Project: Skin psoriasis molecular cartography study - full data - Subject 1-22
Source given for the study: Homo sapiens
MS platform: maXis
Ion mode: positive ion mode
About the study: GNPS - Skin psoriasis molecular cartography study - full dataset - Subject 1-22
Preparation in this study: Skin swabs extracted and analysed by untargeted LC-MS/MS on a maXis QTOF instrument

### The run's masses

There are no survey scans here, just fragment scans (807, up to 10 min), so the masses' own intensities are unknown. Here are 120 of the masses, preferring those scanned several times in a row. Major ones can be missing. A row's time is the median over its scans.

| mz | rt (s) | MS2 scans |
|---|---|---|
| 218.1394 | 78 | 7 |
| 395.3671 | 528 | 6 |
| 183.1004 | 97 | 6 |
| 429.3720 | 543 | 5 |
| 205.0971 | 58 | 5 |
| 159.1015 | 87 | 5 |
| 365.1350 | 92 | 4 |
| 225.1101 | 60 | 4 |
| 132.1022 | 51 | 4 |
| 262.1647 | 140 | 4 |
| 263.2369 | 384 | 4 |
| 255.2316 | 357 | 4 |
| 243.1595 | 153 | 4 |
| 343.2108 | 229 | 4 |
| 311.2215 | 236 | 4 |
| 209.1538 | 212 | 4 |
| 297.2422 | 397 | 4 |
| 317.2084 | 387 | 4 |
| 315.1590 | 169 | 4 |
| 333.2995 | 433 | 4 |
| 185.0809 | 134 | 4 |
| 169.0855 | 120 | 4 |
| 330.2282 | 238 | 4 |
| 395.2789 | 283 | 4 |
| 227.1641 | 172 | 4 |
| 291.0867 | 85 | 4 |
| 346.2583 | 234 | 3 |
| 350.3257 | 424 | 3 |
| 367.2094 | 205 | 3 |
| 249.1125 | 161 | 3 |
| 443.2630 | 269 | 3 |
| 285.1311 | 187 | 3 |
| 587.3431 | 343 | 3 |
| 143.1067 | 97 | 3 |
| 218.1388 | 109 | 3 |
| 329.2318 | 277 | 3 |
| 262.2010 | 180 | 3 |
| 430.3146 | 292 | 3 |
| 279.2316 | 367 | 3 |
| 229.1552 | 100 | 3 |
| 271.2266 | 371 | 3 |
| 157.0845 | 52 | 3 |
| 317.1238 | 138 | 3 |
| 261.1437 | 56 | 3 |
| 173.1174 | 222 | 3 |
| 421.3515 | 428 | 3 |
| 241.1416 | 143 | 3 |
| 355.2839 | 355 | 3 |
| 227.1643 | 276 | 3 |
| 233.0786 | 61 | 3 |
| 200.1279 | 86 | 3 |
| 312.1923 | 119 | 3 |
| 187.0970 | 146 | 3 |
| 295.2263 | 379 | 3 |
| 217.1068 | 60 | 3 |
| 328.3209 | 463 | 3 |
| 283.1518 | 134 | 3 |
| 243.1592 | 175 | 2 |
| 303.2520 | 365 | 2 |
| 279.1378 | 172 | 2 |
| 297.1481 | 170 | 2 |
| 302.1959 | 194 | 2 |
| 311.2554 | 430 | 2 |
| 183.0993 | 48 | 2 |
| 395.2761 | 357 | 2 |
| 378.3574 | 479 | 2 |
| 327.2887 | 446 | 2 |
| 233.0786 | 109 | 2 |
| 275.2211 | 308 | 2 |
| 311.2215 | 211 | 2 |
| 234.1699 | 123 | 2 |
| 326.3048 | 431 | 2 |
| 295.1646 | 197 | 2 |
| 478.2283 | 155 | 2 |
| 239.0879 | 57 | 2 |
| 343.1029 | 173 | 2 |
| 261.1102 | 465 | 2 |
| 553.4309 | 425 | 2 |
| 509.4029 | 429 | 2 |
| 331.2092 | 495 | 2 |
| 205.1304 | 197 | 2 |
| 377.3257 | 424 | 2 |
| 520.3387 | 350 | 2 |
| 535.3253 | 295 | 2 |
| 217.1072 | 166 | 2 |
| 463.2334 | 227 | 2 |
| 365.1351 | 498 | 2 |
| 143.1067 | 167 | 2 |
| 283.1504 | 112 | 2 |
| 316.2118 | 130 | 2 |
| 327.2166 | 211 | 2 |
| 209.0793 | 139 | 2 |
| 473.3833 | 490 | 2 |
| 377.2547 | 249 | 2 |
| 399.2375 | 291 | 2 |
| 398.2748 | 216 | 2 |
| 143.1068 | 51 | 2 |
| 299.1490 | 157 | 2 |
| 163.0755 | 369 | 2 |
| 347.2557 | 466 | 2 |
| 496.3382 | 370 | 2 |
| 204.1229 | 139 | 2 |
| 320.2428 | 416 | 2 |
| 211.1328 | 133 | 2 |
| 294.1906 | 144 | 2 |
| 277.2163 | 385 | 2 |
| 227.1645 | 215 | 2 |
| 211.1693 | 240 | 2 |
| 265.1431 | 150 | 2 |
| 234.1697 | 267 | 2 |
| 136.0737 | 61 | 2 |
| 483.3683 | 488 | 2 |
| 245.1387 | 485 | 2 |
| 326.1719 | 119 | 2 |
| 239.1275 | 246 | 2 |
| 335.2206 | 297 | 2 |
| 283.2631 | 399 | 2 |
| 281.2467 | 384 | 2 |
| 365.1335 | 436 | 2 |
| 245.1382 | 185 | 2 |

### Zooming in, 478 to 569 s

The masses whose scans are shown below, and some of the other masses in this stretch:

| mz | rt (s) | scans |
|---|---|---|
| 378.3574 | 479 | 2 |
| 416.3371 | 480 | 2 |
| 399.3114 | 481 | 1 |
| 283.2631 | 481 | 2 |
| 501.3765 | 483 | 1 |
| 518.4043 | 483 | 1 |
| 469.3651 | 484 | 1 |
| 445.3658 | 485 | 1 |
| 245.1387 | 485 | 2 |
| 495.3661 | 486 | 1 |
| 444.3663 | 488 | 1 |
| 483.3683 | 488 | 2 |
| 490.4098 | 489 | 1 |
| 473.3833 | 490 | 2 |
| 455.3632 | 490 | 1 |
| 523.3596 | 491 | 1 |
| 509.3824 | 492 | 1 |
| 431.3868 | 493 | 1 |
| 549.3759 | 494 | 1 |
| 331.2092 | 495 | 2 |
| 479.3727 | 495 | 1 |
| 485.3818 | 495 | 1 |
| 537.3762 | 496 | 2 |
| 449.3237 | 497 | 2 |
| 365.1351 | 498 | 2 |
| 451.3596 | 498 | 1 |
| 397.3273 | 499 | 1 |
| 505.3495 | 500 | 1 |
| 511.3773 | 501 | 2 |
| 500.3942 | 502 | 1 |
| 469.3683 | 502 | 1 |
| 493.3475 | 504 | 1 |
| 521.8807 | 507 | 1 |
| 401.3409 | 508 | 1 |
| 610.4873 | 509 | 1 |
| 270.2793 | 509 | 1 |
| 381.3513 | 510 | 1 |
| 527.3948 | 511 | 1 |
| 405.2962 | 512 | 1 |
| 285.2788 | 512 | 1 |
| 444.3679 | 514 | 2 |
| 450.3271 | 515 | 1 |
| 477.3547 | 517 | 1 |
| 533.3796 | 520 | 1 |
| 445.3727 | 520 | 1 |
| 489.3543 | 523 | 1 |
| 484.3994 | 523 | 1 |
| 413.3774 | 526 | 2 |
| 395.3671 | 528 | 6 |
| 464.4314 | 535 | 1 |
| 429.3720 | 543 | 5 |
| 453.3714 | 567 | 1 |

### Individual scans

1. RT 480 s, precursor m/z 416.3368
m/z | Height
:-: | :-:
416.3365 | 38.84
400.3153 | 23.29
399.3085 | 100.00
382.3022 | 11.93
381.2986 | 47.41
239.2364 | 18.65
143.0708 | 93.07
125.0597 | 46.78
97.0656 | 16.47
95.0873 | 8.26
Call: C23H46NO5+; most likely C23H42O5 as [M+NH4]+. No structure assigned.
Peaks:
- m/z 97.0656 C6H9O+
- m/z 125.0597 C7H9O2+
- m/z 143.0708 C7H11O3+
- m/z 239.2364 C16H31O+
- m/z 381.2986 C23H41O4+ loss of H2O + NH3
- m/z 399.3085 C23H43O5+ loss of NH3
- m/z 416.3365 precursor

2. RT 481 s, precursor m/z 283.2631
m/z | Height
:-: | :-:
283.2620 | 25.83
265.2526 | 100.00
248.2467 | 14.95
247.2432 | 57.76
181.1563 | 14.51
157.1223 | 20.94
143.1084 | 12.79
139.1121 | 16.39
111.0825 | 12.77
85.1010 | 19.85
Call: The ion is C18H35O2+.
Peaks:
- m/z 85.1010 C6H13+
- m/z 139.1121 C9H15O+
- m/z 157.1223 C9H17O2+
- m/z 247.2432 C18H31+ loss of 2 H2O
- m/z 265.2526 C18H33O+ loss of H2O
- m/z 283.2620 precursor

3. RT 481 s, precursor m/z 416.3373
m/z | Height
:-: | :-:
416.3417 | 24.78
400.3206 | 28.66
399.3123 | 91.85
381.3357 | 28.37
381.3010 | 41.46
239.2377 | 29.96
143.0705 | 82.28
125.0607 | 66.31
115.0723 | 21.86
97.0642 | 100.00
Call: C23H46NO5+; most likely C23H42O5 as [M+NH4]+. No structure assigned.
Peaks:
- m/z 97.0642 C6H9O+
- m/z 125.0607 C7H9O2+
- m/z 143.0705 C7H11O3+
- m/z 239.2377 C16H31O+
- m/z 381.3010 C23H41O4+ loss of H2O + NH3
- m/z 399.3123 C23H43O5+ loss of NH3

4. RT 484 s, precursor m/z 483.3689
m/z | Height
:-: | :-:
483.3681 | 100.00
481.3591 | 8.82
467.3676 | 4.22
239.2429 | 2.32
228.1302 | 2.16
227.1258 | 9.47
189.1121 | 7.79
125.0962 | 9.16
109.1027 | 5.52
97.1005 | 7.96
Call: The ion is C28H51O6+. May be an in-source fragment.
Peaks:
- m/z 97.1005 C7H13+
- m/z 125.0962 C8H13O+
- m/z 189.1121 C9H17O4+
- m/z 227.1258 C12H19O4+
- m/z 483.3681 precursor

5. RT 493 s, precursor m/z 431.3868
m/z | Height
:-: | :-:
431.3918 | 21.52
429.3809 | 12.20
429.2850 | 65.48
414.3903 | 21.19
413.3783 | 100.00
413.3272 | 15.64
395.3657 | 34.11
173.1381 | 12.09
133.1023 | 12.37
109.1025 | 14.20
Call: The ion is C29H51O2+.

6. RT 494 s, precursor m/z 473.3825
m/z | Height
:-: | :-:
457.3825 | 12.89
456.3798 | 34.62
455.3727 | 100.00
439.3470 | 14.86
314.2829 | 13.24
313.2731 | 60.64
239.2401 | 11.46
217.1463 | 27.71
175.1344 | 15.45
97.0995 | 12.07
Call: Ion formula probably C27H53O6+.
Peaks:
- m/z 313.2731 C19H37O3+
- m/z 455.3727 C27H51O5+ loss of H2O

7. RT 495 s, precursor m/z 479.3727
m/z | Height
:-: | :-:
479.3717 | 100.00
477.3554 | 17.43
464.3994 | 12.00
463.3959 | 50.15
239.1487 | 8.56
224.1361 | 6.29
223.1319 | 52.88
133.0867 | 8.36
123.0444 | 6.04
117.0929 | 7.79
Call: Ion formula probably C29H51O5+.

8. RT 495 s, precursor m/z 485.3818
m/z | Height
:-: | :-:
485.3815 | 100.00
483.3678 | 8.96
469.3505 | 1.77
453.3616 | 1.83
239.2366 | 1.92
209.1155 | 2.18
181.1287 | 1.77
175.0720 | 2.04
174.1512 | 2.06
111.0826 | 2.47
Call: The ion is C26H54NaO6+. Another ion of the same compound would help confirm this.

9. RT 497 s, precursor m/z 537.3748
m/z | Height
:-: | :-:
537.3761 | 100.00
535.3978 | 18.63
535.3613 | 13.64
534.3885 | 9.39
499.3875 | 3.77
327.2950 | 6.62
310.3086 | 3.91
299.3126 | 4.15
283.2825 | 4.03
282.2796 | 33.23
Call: No confident formula. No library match.

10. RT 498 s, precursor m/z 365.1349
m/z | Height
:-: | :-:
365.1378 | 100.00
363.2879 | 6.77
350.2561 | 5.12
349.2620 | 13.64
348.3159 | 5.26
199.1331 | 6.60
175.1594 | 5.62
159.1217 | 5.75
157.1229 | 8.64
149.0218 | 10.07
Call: Fragments with one fitting formula: 157.1229 C9H17O2+. No confident formula. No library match.

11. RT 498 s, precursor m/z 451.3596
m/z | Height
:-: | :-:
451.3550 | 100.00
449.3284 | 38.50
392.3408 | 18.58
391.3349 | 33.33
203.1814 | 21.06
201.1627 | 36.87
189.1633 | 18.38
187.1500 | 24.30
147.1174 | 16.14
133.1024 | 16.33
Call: The ion is C31H47O2+.

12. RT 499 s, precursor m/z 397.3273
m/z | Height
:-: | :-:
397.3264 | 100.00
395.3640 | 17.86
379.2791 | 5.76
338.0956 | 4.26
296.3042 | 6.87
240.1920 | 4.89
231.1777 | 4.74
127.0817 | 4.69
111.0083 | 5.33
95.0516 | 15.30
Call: Ion formula probably C22H46NaO4+. Another ion of the same compound would help confirm this.

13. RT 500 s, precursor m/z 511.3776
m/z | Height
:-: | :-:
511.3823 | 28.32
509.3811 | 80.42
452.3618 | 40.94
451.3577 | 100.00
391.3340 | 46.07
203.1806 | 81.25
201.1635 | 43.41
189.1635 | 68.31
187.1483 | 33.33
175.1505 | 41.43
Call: The ion is C33H51O4+. Likely class: Prenol lipids.
Peaks:
- m/z 187.1483 C14H19+
- m/z 189.1635 C14H21+
- m/z 201.1635 C15H21+
- m/z 203.1806 C15H23+
- m/z 391.3340 C29H43+
- m/z 451.3577 C31H47O2+ loss of C2H4O2
- m/z 511.3823 precursor

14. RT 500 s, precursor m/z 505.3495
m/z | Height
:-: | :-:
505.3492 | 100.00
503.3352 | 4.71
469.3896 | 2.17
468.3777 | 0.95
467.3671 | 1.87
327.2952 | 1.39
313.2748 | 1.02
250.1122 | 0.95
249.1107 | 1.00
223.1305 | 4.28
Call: The ion is C28H50NaO6+. Another ion of the same compound would help confirm this.

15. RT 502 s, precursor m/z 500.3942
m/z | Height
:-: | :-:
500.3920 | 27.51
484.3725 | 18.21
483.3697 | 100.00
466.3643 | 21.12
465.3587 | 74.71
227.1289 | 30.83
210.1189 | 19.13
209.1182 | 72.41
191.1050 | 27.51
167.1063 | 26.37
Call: C28H54NO6+; most likely C28H50O6 as [M+NH4]+. No structure assigned.
Peaks:
- m/z 167.1063 C10H15O2+
- m/z 191.1050 C12H15O2+
- m/z 209.1182 C12H17O3+
- m/z 227.1289 C12H19O4+
- m/z 465.3587 C28H49O5+ loss of H2O + NH3
- m/z 483.3697 C28H51O6+ loss of NH3
- m/z 500.3920 precursor

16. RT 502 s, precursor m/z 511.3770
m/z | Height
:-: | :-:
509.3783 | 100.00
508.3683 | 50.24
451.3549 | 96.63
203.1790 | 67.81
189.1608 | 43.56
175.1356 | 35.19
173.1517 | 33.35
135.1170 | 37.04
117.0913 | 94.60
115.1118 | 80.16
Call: Ion formula probably C33H51O4+.

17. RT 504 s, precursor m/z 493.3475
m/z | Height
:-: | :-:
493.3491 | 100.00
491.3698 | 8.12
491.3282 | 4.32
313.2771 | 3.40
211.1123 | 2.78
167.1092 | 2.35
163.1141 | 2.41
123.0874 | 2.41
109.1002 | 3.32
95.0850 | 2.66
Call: Fragments with one fitting formula: 95.0850 C7H11+. No confident formula. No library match.

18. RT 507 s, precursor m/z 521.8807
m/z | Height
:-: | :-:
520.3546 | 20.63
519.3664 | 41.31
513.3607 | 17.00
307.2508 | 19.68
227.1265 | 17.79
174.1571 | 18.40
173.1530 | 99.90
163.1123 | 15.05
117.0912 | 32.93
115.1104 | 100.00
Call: Fragments with one fitting formula: 163.1123 C11H15O+. No confident formula. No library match.

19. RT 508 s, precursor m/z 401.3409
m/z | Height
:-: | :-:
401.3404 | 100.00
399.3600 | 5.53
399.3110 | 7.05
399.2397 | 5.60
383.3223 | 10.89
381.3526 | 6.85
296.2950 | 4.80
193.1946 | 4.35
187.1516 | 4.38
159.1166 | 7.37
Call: Ion formula probably C27H45O2+.

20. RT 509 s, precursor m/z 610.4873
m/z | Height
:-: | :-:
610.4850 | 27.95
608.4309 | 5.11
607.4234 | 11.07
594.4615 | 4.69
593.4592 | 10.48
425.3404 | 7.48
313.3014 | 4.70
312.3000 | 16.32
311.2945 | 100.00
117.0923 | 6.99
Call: C32H68NO9+; most likely C32H64O9 as [M+NH4]+. No structure assigned.
Peaks:
- m/z 311.2945 C20H39O2+
- m/z 593.4592 C32H65O9+ loss of NH3
- m/z 610.4850 precursor

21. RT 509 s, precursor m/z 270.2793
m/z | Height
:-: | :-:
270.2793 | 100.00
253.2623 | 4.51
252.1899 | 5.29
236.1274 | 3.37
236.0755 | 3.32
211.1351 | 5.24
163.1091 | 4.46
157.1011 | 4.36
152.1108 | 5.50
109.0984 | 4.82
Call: Ion formula probably C17H36NO+. A better scan would help confirm this.

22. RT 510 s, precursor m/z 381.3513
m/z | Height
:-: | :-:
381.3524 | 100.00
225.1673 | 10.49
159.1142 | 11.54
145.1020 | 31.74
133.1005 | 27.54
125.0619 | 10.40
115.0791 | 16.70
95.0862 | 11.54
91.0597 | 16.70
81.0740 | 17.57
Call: Ion formula probably C28H45+.

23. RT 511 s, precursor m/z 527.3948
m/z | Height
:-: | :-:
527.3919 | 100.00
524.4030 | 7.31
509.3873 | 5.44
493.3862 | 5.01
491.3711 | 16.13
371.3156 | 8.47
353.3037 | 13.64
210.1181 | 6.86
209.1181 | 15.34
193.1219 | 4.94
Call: Neutral losses: 2 H2O to 491.3711. No confident formula. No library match.

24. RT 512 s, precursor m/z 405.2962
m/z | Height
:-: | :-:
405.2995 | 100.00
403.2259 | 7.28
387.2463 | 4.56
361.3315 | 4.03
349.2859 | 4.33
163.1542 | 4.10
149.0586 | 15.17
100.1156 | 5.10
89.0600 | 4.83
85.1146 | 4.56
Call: Fragments with one fitting formula: 163.1542 C6H19N4O+, 89.0600 C4H9O2+. No confident formula. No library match.

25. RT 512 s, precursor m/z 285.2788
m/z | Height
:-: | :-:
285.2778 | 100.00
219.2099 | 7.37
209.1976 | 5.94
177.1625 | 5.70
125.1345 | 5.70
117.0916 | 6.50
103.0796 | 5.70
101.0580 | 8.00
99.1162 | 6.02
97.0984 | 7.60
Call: The ion is C18H37O2+.

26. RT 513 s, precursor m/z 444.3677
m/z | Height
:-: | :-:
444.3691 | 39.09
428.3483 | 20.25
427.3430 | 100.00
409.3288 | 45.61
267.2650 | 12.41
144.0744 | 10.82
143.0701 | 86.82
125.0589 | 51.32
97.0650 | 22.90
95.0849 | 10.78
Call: C25H50NO5+; most likely C25H46O5 as [M+NH4]+. No structure assigned. Likely class: Fatty Acyls.
Peaks:
- m/z 95.0849 C7H11+
- m/z 97.0650 C6H9O+
- m/z 125.0589 C7H9O2+
- m/z 143.0701 C7H11O3+
- m/z 409.3288 C25H45O4+ loss of H2O + NH3
- m/z 427.3430 C25H47O5+ loss of NH3
- m/z 444.3691 precursor

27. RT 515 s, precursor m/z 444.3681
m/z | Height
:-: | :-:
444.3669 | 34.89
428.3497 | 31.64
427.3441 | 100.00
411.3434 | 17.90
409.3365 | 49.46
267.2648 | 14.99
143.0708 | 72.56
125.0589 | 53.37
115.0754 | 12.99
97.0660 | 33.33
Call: C25H50NO5+; most likely C25H46O5 as [M+NH4]+. No structure assigned. Likely class: Fatty Acyls.
Peaks:
- m/z 115.0754 C6H11O2+
- m/z 125.0589 C7H9O2+
- m/z 143.0708 C7H11O3+
- m/z 427.3441 C25H47O5+ loss of NH3
- m/z 444.3669 precursor

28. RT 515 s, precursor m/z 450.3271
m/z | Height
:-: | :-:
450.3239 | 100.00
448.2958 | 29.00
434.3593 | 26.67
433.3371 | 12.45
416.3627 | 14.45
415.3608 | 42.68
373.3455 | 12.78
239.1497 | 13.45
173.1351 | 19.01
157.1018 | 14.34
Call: Fragments with one fitting formula: 157.1018 C12H13+. No confident formula. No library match.

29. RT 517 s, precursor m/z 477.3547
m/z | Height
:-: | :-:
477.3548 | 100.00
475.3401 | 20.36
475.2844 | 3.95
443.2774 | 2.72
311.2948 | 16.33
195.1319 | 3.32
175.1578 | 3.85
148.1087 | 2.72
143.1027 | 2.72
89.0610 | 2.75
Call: No confident formula. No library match.

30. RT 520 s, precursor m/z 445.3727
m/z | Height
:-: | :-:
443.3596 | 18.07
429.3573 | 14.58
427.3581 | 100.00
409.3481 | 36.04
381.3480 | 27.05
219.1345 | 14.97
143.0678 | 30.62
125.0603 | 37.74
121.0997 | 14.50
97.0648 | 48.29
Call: Fragments with one fitting formula: 125.0603 C7H9O2+. No confident formula. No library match.

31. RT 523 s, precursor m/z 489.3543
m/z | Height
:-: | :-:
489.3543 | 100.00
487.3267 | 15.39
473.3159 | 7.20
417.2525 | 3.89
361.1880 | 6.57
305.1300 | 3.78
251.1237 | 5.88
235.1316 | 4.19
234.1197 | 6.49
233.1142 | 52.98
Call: C28H50NaO5+; most likely C28H50O5 as [M+Na]+. No structure assigned.
Peaks:
- m/z 233.1142 C12H18NaO3+
- m/z 251.1237 C12H20NaO4+
- m/z 489.3543 precursor

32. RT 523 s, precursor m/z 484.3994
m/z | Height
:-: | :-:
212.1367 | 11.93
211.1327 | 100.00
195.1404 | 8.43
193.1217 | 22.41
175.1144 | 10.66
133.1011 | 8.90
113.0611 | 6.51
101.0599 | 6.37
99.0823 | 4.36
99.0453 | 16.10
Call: Elutes with scan 31, and together they fit one molecule, C28H50O5, as [M+Na]+ there and [M+NH4]+ here. So this ion is probably C28H54NO5+.
Peaks:
- m/z 101.0599 C5H9O2+
- m/z 133.1011 C10H13+
- m/z 193.1217 C12H17O2+
- m/z 211.1327 C12H19O3+

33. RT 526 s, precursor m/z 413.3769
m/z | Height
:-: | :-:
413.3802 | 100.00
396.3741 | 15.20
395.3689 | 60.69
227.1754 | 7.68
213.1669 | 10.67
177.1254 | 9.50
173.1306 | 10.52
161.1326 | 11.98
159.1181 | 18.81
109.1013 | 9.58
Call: The ion is C29H49O+. Likely class: Steroids and steroid derivatives.
Peaks:
- m/z 109.1013 C8H13+
- m/z 161.1326 C12H17+
- m/z 395.3689 C29H47+ loss of H2O
- m/z 413.3802 precursor

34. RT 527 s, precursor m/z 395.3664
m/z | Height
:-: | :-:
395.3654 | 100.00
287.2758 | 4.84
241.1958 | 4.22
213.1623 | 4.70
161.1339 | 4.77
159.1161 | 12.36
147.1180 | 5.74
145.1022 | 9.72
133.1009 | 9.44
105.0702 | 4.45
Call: C29H47+; most likely C29H50O2 as [M+H-2H2O]+. No structure assigned.
Peaks:
- m/z 105.0702 C8H9+
- m/z 133.1009 C10H13+
- m/z 145.1022 C11H13+
- m/z 159.1161 C12H15+
- m/z 213.1623 C16H21+
- m/z 241.1958 C18H25+
- m/z 395.3654 precursor
Chance of each structure for C29H50O2 [M+H-2H2O]+:
- Ikshusterol, CCC(CCC(C)C1CCC2C3C(O)C=C4CC(O)CCC4(C)C3CCC12C)C(C)C 11%
- not listed 89%

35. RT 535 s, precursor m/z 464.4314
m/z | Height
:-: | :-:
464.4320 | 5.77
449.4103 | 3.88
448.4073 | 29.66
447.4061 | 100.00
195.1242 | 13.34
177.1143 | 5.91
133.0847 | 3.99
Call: Ion formula probably C26H58NO5+. A better scan would help confirm this.
Peaks:
- m/z 447.4061 C26H55O5+ loss of NH3
- m/z 464.4320 precursor
Chance of each structure for C26H54O5 [M+NH4]+:
- 2-[2-[2-(2-octadecoxyethoxy)ethoxy]ethoxy]ethanol, CCCCCCCCCCCCCCCCCCOCCOCCOCCOCCO 24%
- not listed 76%

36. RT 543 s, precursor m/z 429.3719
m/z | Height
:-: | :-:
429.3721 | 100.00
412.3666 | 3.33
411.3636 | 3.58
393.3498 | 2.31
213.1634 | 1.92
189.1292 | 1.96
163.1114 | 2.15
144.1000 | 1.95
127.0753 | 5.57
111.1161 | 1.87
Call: The ion is C29H49O2+.
Peaks:
- m/z 111.1161 C8H15+
- m/z 127.0753 C7H11O2+
- m/z 163.1114 C11H15O+
- m/z 213.1634 C16H21+
- m/z 393.3498 C29H45+ loss of 2 H2O
- m/z 411.3636 C29H47O+ loss of H2O
- m/z 412.3666 C29H48O+•
- m/z 429.3721 precursor

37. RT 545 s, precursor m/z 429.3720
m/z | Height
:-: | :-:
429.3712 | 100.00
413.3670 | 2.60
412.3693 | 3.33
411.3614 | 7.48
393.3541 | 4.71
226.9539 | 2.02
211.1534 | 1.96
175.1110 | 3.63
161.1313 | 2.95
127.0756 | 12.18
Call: The ion is C29H49O2+.
Peaks:
- m/z 127.0756 C7H11O2+
- m/z 161.1313 C12H17+
- m/z 175.1110 C12H15O+
- m/z 393.3541 C29H45+ loss of 2 H2O
- m/z 411.3614 C29H47O+ loss of H2O
- m/z 412.3693 C29H48O+•
- m/z 429.3712 precursor

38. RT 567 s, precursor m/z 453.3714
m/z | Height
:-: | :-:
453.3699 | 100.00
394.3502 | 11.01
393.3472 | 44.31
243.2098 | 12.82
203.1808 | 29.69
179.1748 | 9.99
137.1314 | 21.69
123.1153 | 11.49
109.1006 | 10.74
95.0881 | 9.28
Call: The ion is C31H49O2+.

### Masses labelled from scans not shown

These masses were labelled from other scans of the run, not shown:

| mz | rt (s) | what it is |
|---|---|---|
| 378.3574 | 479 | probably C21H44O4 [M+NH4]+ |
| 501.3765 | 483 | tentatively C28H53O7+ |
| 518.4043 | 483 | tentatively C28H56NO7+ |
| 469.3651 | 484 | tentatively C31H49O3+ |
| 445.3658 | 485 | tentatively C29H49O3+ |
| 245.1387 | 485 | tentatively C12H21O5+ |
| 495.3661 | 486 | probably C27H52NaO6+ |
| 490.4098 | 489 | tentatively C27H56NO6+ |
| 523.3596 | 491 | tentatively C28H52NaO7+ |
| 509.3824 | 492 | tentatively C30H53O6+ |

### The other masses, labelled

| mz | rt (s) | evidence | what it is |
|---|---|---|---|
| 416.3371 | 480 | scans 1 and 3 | probably C23H42O5 [M+NH4]+ |
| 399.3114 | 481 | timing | probably [M+H]+ of the molecule that gives 416.3371 (C23H42O5) |
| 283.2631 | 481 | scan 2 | C18H35O2+ |
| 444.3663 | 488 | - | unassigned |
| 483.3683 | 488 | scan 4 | probably C28H51O6+ |
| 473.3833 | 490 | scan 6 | tentatively C27H53O6+ |
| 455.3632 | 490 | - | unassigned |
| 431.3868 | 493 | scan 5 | probably C29H51O2+ |
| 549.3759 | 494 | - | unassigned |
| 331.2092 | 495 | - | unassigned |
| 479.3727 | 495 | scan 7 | tentatively C29H51O5+ |
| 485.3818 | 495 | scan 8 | probably C26H54NaO6+ |
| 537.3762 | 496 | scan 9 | unassigned |
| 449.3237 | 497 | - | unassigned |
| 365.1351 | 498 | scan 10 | unassigned |
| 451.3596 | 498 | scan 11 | probably C31H47O2+ |
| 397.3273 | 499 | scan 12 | tentatively C22H46NaO4+ |
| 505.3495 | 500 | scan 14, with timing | probably [M+Na]+ of the molecule that gives 500.3942 (C28H50O6) |
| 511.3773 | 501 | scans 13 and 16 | C33H51O4+ |
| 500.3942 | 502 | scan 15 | probably C28H50O6 [M+NH4]+ |
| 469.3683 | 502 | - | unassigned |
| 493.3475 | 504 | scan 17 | unassigned |
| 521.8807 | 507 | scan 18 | unassigned |
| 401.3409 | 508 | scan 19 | tentatively C27H45O2+ |
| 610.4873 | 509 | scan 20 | probably C32H64O9 [M+NH4]+ |
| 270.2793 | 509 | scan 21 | tentatively C17H36NO+ |
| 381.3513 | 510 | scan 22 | tentatively C28H45+ |
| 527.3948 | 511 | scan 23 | unassigned |
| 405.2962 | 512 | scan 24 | unassigned |
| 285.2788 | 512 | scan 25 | probably C18H37O2+ |
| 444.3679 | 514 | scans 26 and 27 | probably C25H46O5 [M+NH4]+ |
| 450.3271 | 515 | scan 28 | unassigned |
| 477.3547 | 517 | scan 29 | unassigned |
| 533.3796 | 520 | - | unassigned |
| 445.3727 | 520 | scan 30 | unassigned |
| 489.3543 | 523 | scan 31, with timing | probably [M+Na]+ of the molecule that gives 484.3994 (C28H50O5) |
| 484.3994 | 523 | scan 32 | probably C28H50O5 [M+NH4]+ |
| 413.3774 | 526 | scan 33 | C29H49O+ |
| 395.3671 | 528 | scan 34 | probably C29H50O2 [M+H-2H2O]+ |
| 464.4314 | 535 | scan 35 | tentatively C26H58NO5+ |
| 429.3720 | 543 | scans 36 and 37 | C29H49O2+ |
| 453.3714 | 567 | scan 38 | probably C31H49O2+ |

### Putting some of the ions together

- At 480 s, 2 masses probably come from one molecule, C23H42O5: 416.3371 [M+NH4]+ and 399.3114 [M+H]+.
- At 502 s, 2 masses probably come from one molecule, C28H50O6: 500.3942 [M+NH4]+ and 505.3495 [M+Na]+.
- At 523 s, 2 masses probably come from one molecule, C28H50O5: 484.3994 [M+NH4]+ and 489.3543 [M+Na]+.